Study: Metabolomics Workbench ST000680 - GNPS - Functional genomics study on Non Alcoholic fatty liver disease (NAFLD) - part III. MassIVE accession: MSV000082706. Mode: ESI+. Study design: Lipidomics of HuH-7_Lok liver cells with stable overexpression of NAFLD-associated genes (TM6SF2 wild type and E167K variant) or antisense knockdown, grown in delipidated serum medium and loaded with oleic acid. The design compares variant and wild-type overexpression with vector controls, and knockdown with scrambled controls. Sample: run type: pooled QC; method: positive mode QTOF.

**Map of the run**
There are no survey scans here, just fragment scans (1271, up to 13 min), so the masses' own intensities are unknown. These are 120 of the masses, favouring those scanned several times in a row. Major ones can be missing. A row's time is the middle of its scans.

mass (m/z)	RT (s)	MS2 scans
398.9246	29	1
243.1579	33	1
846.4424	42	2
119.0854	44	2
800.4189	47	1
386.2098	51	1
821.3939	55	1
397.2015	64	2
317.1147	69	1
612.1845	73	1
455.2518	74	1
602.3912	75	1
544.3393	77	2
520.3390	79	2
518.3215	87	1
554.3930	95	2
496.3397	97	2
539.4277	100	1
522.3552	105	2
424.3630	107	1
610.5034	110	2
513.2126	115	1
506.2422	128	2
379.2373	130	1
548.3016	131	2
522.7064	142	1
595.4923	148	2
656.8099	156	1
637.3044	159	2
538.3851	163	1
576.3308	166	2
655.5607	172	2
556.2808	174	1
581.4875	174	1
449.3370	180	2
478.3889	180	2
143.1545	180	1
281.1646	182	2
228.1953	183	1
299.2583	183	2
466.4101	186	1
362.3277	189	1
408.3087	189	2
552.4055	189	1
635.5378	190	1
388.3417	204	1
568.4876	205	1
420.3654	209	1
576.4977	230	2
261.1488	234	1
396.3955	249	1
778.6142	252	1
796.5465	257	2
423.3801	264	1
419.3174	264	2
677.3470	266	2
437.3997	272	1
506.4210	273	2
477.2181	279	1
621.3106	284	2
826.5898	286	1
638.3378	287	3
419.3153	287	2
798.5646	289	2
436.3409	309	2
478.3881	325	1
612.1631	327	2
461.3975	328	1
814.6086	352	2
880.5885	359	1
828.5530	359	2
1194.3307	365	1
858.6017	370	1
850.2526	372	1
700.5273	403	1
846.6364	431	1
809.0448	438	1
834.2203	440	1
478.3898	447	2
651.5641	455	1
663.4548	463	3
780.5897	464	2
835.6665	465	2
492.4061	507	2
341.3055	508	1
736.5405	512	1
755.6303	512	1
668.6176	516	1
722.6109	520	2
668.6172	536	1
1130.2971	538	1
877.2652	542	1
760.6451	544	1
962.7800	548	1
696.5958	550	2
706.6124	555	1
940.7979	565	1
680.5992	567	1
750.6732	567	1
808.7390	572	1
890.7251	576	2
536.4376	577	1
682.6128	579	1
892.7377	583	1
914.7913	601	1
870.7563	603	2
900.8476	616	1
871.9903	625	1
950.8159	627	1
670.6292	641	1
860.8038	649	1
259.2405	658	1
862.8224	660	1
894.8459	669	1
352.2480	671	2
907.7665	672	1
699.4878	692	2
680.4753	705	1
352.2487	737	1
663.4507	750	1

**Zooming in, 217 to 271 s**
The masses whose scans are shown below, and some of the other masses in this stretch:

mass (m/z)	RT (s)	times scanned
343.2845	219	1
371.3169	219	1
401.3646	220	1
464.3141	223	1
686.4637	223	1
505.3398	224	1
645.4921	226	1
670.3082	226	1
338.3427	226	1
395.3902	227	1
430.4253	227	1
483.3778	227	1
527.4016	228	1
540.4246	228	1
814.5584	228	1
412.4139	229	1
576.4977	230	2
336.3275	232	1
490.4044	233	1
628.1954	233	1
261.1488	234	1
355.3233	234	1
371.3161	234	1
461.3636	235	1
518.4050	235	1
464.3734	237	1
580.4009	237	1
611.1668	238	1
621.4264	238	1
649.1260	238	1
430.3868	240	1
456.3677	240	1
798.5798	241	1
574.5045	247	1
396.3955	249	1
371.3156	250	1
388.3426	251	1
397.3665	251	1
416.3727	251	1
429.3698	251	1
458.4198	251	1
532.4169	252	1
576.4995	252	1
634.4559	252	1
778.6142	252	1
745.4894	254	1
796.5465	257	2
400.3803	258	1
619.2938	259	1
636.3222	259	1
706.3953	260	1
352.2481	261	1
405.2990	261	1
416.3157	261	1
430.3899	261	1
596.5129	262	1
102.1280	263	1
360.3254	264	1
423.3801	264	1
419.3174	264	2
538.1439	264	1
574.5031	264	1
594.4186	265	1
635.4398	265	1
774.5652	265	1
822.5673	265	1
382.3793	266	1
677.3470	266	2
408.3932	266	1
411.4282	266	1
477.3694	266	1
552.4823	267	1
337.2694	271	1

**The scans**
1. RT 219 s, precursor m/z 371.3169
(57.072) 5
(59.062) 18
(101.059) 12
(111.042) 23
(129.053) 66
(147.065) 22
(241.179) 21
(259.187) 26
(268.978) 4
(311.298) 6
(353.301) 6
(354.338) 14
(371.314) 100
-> Best ion formula, uncertain: C22H43O4+. The call may need more than this one scan.

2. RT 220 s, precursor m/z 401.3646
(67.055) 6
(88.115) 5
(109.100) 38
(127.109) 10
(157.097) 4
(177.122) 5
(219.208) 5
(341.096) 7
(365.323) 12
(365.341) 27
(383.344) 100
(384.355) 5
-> By mass alone: 109.100 C8H13+, 67.055 C5H7+.

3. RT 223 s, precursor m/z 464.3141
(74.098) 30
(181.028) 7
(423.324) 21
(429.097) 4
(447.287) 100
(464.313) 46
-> Best ion formula, uncertain: C23H47NO6P+. The call may need more than this one scan. Estimated probability 0.56.
Annotated peaks:
447.287 = C23H44O6P+ (NH3 lost)
464.313 = C23H47NO6P+ precursor

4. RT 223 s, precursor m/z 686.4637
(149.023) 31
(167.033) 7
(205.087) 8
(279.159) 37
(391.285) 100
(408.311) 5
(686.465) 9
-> Best ion formula, uncertain: C40H64NO8+. Another ion of the same compound would help confirm this. Estimated probability 0.71.
Annotated peaks:
149.023 = C8H5O3+
167.033 = C8H7O4+
279.159 = C16H23O4+
391.285 = C24H39O4+
408.311 = C24H42NO4+
686.465 = C40H64NO8+ precursor

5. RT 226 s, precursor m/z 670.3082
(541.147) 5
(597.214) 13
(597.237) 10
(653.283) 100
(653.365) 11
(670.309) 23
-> Formula candidates: C32H48NO14+, score 0.46. Precursor loses NH3 to 653.283.

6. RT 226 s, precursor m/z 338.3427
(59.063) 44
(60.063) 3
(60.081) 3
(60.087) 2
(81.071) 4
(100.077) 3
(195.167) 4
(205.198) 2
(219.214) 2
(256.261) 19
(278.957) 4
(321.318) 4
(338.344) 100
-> By mass alone: 100.077 C5H10NO+, 60.081 C3H10N+.

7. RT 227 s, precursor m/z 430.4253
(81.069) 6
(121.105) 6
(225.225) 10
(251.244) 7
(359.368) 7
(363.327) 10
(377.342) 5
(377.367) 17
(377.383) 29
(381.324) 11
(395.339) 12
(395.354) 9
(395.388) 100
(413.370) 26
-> Best ion formula, uncertain: C26H56NO3+.

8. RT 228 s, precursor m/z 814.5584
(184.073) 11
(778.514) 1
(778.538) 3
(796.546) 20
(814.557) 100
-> Best ion formula, uncertain: C44H81NO10P+. Estimated probability 0.83. Class: Glycerophospholipids.
Annotated peaks:
184.073 = C5H15NO4P+
778.538 = C44H77NO8P+ (2 H2O lost)
796.546 = C44H79NO9P+ (H2O lost)
814.557 = C44H81NO10P+ precursor

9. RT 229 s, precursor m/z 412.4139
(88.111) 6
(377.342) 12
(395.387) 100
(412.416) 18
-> Best ion formula, uncertain: C26H54NO2+. Another ion of the same compound would help confirm this. Estimated probability 0.71.
Annotated peaks:
395.387 = C26H51O2+ (NH3 lost)
412.416 = C26H54NO2+ precursor

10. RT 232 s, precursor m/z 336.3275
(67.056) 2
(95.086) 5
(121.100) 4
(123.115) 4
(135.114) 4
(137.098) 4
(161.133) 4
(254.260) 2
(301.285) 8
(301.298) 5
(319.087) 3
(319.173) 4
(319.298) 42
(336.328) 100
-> Formula candidates: C22H42NO+, score 0.73. If right, neutral C22H41NO, [M+H]+. Assuming C22H42NO+: fragments: 319.298 C22H39O+, 95.086 C7H11+.

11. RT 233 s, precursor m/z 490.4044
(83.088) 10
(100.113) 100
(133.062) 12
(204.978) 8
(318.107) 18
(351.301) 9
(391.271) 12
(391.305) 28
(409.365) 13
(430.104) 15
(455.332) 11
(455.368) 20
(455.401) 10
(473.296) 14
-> Best ion formula, uncertain: C34H52NO+.

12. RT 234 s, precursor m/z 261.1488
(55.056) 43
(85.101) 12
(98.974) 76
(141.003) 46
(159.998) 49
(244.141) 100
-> Best ion formula, uncertain: C16H21O3+. This scan alone may not settle the call.

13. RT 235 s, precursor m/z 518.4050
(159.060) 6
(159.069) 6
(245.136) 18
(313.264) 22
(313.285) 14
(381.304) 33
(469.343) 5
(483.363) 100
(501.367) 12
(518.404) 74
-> The ion is C28H56NO7+. This scan alone may not settle the call.

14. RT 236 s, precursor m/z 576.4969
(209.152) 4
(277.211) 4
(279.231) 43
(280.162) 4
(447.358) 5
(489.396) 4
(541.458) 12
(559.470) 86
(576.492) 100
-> Precursor loses NH3 to 559.470, H2O + NH3 to 541.458.

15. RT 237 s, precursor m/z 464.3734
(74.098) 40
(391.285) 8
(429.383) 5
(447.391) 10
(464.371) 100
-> Best ion formula, uncertain: C28H50NO4+. This scan alone may not settle the call.

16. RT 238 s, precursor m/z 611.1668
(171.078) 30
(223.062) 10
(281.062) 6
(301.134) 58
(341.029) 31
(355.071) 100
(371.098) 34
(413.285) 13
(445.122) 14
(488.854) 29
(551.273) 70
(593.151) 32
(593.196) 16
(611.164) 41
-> Likely siloxane background ion. This scan alone may not settle the call. Estimated probability 0.93.

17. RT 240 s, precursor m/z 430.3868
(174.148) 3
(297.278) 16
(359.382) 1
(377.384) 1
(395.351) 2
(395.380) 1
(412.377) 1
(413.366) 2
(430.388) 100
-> The ion is C25H52NO4+. Estimated probability 0.97. Class: Fatty Acyls.
Annotated peaks:
174.148 = C9H20NO2+
297.278 = C19H37O2+ (C6H15NO2 lost)
395.351 = C25H47O3+ (H2O + NH3 lost)
412.377 = C25H50NO3+ (H2O lost)
430.388 = C25H52NO4+ precursor

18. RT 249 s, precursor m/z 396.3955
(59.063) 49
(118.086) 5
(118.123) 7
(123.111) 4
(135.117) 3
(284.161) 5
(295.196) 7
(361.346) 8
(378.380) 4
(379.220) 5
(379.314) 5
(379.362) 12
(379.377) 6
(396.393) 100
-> By mass alone: 135.117 C10H15+, 118.123 C6H16NO+, 118.086 C5H12NO2+.

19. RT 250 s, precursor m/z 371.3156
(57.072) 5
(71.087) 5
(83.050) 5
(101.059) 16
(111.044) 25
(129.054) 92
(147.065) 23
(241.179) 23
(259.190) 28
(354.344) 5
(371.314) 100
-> C22H42O4, seen as [M+H]+. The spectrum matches Di(2-ethylhexyl) adipate, CCCCC(CC)COC(=O)CCCCC(=O)OCC(CC)CCCC (MSI level 2). Class: Lipids and lipid-like molecules > Fatty Acyls.
Annotated peaks:
101.059 = C5H9O2+
111.044 = C6H7O2+
129.054 = C6H9O3+
147.065 = C6H11O4+
241.179 = C14H25O3+ (C8H18O lost)
259.190 = C14H27O4+ (C8H16 lost)
371.314 = C22H43O4+ precursor

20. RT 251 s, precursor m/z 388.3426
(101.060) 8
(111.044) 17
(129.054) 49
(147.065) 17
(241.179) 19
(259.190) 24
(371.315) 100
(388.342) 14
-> Appears at about the same time as scan 19, and together they fit one molecule, C22H42O4, as [M+H]+ there and [M+NH4]+ here. So this ion is probably C22H46NO4+.
Annotated peaks:
101.060 = C5H9O2+
111.044 = C6H7O2+
129.054 = C6H9O3+
147.065 = C6H11O4+
259.190 = C14H27O4+ (C8H19N lost)
371.315 = C22H43O4+ (NH3 lost)
388.342 = C22H46NO4+ precursor

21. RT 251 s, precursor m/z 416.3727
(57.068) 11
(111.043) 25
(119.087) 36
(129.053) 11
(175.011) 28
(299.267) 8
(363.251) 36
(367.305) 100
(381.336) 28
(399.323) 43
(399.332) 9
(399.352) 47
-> Best ion formula, uncertain: C24H50NO4+. This scan alone may not settle the call.

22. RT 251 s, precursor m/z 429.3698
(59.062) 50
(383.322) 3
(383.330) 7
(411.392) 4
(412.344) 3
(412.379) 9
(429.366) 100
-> Best ion formula, uncertain: C24H49N2O4+. Another ion of the same compound would help confirm this.

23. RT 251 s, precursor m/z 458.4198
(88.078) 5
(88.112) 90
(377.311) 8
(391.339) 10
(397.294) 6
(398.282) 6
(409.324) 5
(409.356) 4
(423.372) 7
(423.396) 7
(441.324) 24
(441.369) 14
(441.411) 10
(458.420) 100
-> Formula candidates: C27H56NO4+, score 0.21. By mass alone: 88.112 C5H14N+.

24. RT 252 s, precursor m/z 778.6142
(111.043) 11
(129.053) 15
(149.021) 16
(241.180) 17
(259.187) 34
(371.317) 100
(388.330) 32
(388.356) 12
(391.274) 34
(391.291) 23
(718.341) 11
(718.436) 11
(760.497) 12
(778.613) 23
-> Best ion formula, uncertain: C46H84NO8+. Another ion of the same compound would help confirm this. Estimated probability 0.62.
Annotated peaks:
111.043 = C6H7O2+
241.180 = C14H25O3+
388.356 = C26H46NO+
391.274 = C23H37NO4+•
778.613 = C46H84NO8+ precursor

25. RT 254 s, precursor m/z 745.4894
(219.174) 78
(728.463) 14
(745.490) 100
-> [M+NH4]+ of C44H61N3O6; best candidate, uncertain: CC(C)(C)c1cc(Cn2c(=O)n(Cc3cc(C(C)(C)C)c(O)c(C(C)(C)C)c3)c(=O)n(Cc3cc(C(C)(C)C)c(O)c(C(C)(C)C)c3)c2=O)ccc1O. Estimated probability 0.67. Class: Benzene and substituted derivatives.
Annotated peaks:
219.174 = C15H23O+
728.463 = C44H62N3O6+ (NH3 lost)
745.490 = C44H65N4O6+ precursor
Chance of each structure for C44H61N3O6 [M+NH4]+:
CC(C)(C)c1cc(Cn2c(=O)n(Cc3cc(C(C)(C)C)c(O)c(C(C)(C)C)c3)c(=O)n(Cc3cc(C(C)(C)C)c(O)c(C(C)(C)C)c3)c2=O)ccc1O 0.67
something else 0.33

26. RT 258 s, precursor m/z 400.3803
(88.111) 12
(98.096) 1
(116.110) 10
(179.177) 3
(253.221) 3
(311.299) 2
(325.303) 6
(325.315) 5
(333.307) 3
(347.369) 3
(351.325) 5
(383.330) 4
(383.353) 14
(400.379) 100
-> Best ion formula, uncertain: C24H50NO3+. This scan alone may not settle the call.

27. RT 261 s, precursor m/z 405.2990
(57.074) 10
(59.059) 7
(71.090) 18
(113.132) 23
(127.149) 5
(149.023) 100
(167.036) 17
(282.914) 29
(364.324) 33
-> By mass alone: 113.132 C8H17+, 59.059 C2H7N2+.

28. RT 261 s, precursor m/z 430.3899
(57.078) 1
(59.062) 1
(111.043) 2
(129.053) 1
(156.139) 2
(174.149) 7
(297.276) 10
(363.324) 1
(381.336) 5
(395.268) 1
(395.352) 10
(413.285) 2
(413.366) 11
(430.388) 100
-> Best ion formula, uncertain: C25H52NO4+. This scan alone may not settle the call.

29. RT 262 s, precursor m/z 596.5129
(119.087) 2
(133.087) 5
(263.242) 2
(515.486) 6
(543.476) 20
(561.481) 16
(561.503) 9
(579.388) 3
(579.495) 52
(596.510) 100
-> Best ion formula, uncertain: C32H70NO8+. This scan alone may not settle the call.

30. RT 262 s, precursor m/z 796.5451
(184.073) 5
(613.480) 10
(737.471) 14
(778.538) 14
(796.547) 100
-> Tentatively the lipid PC 34:2;O (C42H80NO9P, [M+Na]+). Another ion of the same compound would help confirm this. Estimated probability 0.69.
Annotated peaks:
737.471 = C39H71NaO9P+ (C3H9N lost)
778.538 = C42H78NNaO8P+ (H2O lost)
796.547 = C42H80NNaO9P+ precursor

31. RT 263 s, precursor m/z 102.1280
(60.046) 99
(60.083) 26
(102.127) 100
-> Best ion formula, uncertain: C6H16N+. Possibly formed in the source.

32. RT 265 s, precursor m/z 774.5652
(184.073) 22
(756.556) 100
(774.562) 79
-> Probably PC 34:2;O, C42H80NO9P, as [M+H]+. Estimated probability 0.75.
Annotated peaks:
184.073 = C5H15NO4P+
756.556 = C42H79NO8P+ (H2O lost)
774.562 = C42H81NO9P+ precursor

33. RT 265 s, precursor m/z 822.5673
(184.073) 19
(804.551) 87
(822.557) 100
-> Probably PC 38:6;O, C46H80NO9P, as [M+H]+. Estimated probability 0.83.
Annotated peaks:
184.073 = C5H15NO4P+
804.551 = C46H79NO8P+ (H2O lost)
822.557 = C46H81NO9P+ precursor

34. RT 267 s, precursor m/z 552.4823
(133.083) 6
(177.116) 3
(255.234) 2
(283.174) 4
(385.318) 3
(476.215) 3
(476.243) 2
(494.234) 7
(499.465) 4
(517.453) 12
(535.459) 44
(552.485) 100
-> C30H66NO7+; most likely C30H62O7 as [M+NH4]+. No structure assigned. This scan alone may not settle the call. Estimated probability 0.87.
Annotated peaks:
283.174 = C12H27O7+
535.459 = C30H63O7+ (NH3 lost)
552.485 = C30H66NO7+ precursor
Chance of each structure for C30H62O7 [M+NH4]+:
CCCCCCCCCCCCCCCCCCOCCOCCOCCOCCOCCOCCO 0.39
something else 0.61

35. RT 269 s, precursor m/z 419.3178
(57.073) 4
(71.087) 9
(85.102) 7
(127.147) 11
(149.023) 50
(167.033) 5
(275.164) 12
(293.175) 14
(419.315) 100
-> [M+H]+ of C26H42O4; probably Diisononyl phthalate, CC(C)CCCCCCOC(=O)c1ccccc1C(=O)OCCCCCCC(C)C or a near isomer. Estimated probability 0.76. Class: Benzene and substituted derivatives.
Annotated peaks:
85.102 = C6H13+
127.147 = C9H19+
149.023 = C8H5O3+
167.033 = C8H7O4+
275.164 = C17H23O3+ (C9H20O lost)
293.175 = C17H25O4+ (C9H18 lost)
419.315 = C26H43O4+ precursor

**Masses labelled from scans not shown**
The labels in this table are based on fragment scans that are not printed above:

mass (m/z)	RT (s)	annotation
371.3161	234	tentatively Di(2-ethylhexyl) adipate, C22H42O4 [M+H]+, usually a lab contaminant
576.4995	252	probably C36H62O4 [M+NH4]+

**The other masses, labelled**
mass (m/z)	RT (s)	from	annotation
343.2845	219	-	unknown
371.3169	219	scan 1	tentatively C22H43O4+
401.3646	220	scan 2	unknown
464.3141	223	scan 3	tentatively C23H47NO6P+
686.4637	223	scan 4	tentatively C40H64NO8+
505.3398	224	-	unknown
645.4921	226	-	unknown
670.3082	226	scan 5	unknown
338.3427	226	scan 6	unknown
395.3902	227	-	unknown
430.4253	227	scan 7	tentatively C26H56NO3+
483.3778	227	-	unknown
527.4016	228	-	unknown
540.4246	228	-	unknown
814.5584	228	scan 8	tentatively C44H81NO10P+
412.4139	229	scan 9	tentatively C26H54NO2+
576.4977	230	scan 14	unknown
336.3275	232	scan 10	unknown
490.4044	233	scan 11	tentatively C34H52NO+
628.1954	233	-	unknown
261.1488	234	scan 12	tentatively C16H21O3+
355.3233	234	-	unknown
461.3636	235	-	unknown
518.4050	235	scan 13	probably C28H56NO7+
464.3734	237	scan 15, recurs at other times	tentatively C28H50NO4+ (perhaps background, or a peak's tail)
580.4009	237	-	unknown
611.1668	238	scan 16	probably a siloxane background ion
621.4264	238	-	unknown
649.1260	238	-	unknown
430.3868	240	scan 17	C25H52NO4+
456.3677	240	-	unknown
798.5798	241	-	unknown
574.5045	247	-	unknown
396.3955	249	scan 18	unknown
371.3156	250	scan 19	putatively Di(2-ethylhexyl) adipate, C22H42O4 [M+H]+, usually a lab contaminant
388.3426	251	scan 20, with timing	probably [M+NH4]+ of the molecule that gives 371.3156 (putatively Di(2-ethylhexyl) adipate), usually a lab contaminant
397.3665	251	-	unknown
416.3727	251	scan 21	tentatively C24H50NO4+
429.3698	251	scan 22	tentatively C24H49N2O4+
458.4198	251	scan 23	unknown
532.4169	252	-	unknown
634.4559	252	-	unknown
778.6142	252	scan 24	tentatively C46H84NO8+
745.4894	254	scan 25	tentatively CC(C)(C)c1cc(Cn2c(=O)n(Cc3cc(C(C)(C)C)c(O)c(C(C)(C)C)c3)c(=O)n(Cc3cc(C(C)(C)C)c(O)c(C(C)(C)C)c3)c2=O)ccc1O, C44H61N3O6 [M+NH4]+, usually a lab contaminant
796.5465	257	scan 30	tentatively PC 34:2;O, C42H80NO9P [M+Na]+
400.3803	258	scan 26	tentatively C24H50NO3+
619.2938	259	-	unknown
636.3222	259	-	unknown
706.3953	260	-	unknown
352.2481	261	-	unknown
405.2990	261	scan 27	unknown
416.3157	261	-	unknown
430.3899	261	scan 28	tentatively C25H52NO4+
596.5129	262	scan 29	tentatively C32H70NO8+
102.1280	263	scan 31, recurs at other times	tentatively C6H16N+ (perhaps background, or a peak's tail)
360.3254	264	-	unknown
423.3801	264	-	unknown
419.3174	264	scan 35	likely Diisononyl phthalate or an isomer, C26H42O4 [M+H]+, usually a lab contaminant
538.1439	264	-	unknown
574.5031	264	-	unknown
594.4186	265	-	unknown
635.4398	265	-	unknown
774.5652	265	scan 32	likely PC 34:2;O, C42H80NO9P [M+H]+
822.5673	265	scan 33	likely PC 38:6;O, C46H80NO9P [M+H]+
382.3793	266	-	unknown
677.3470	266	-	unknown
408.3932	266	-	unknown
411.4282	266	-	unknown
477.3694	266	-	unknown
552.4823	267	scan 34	probably C30H62O7 [M+NH4]+
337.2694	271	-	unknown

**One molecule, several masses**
- At 250 s, 2 masses probably come from one molecule, putatively Di(2-ethylhexyl) adipate (C22H42O4), usually a lab contaminant: 371.3156 [M+H]+ and 388.3426 [M+NH4]+.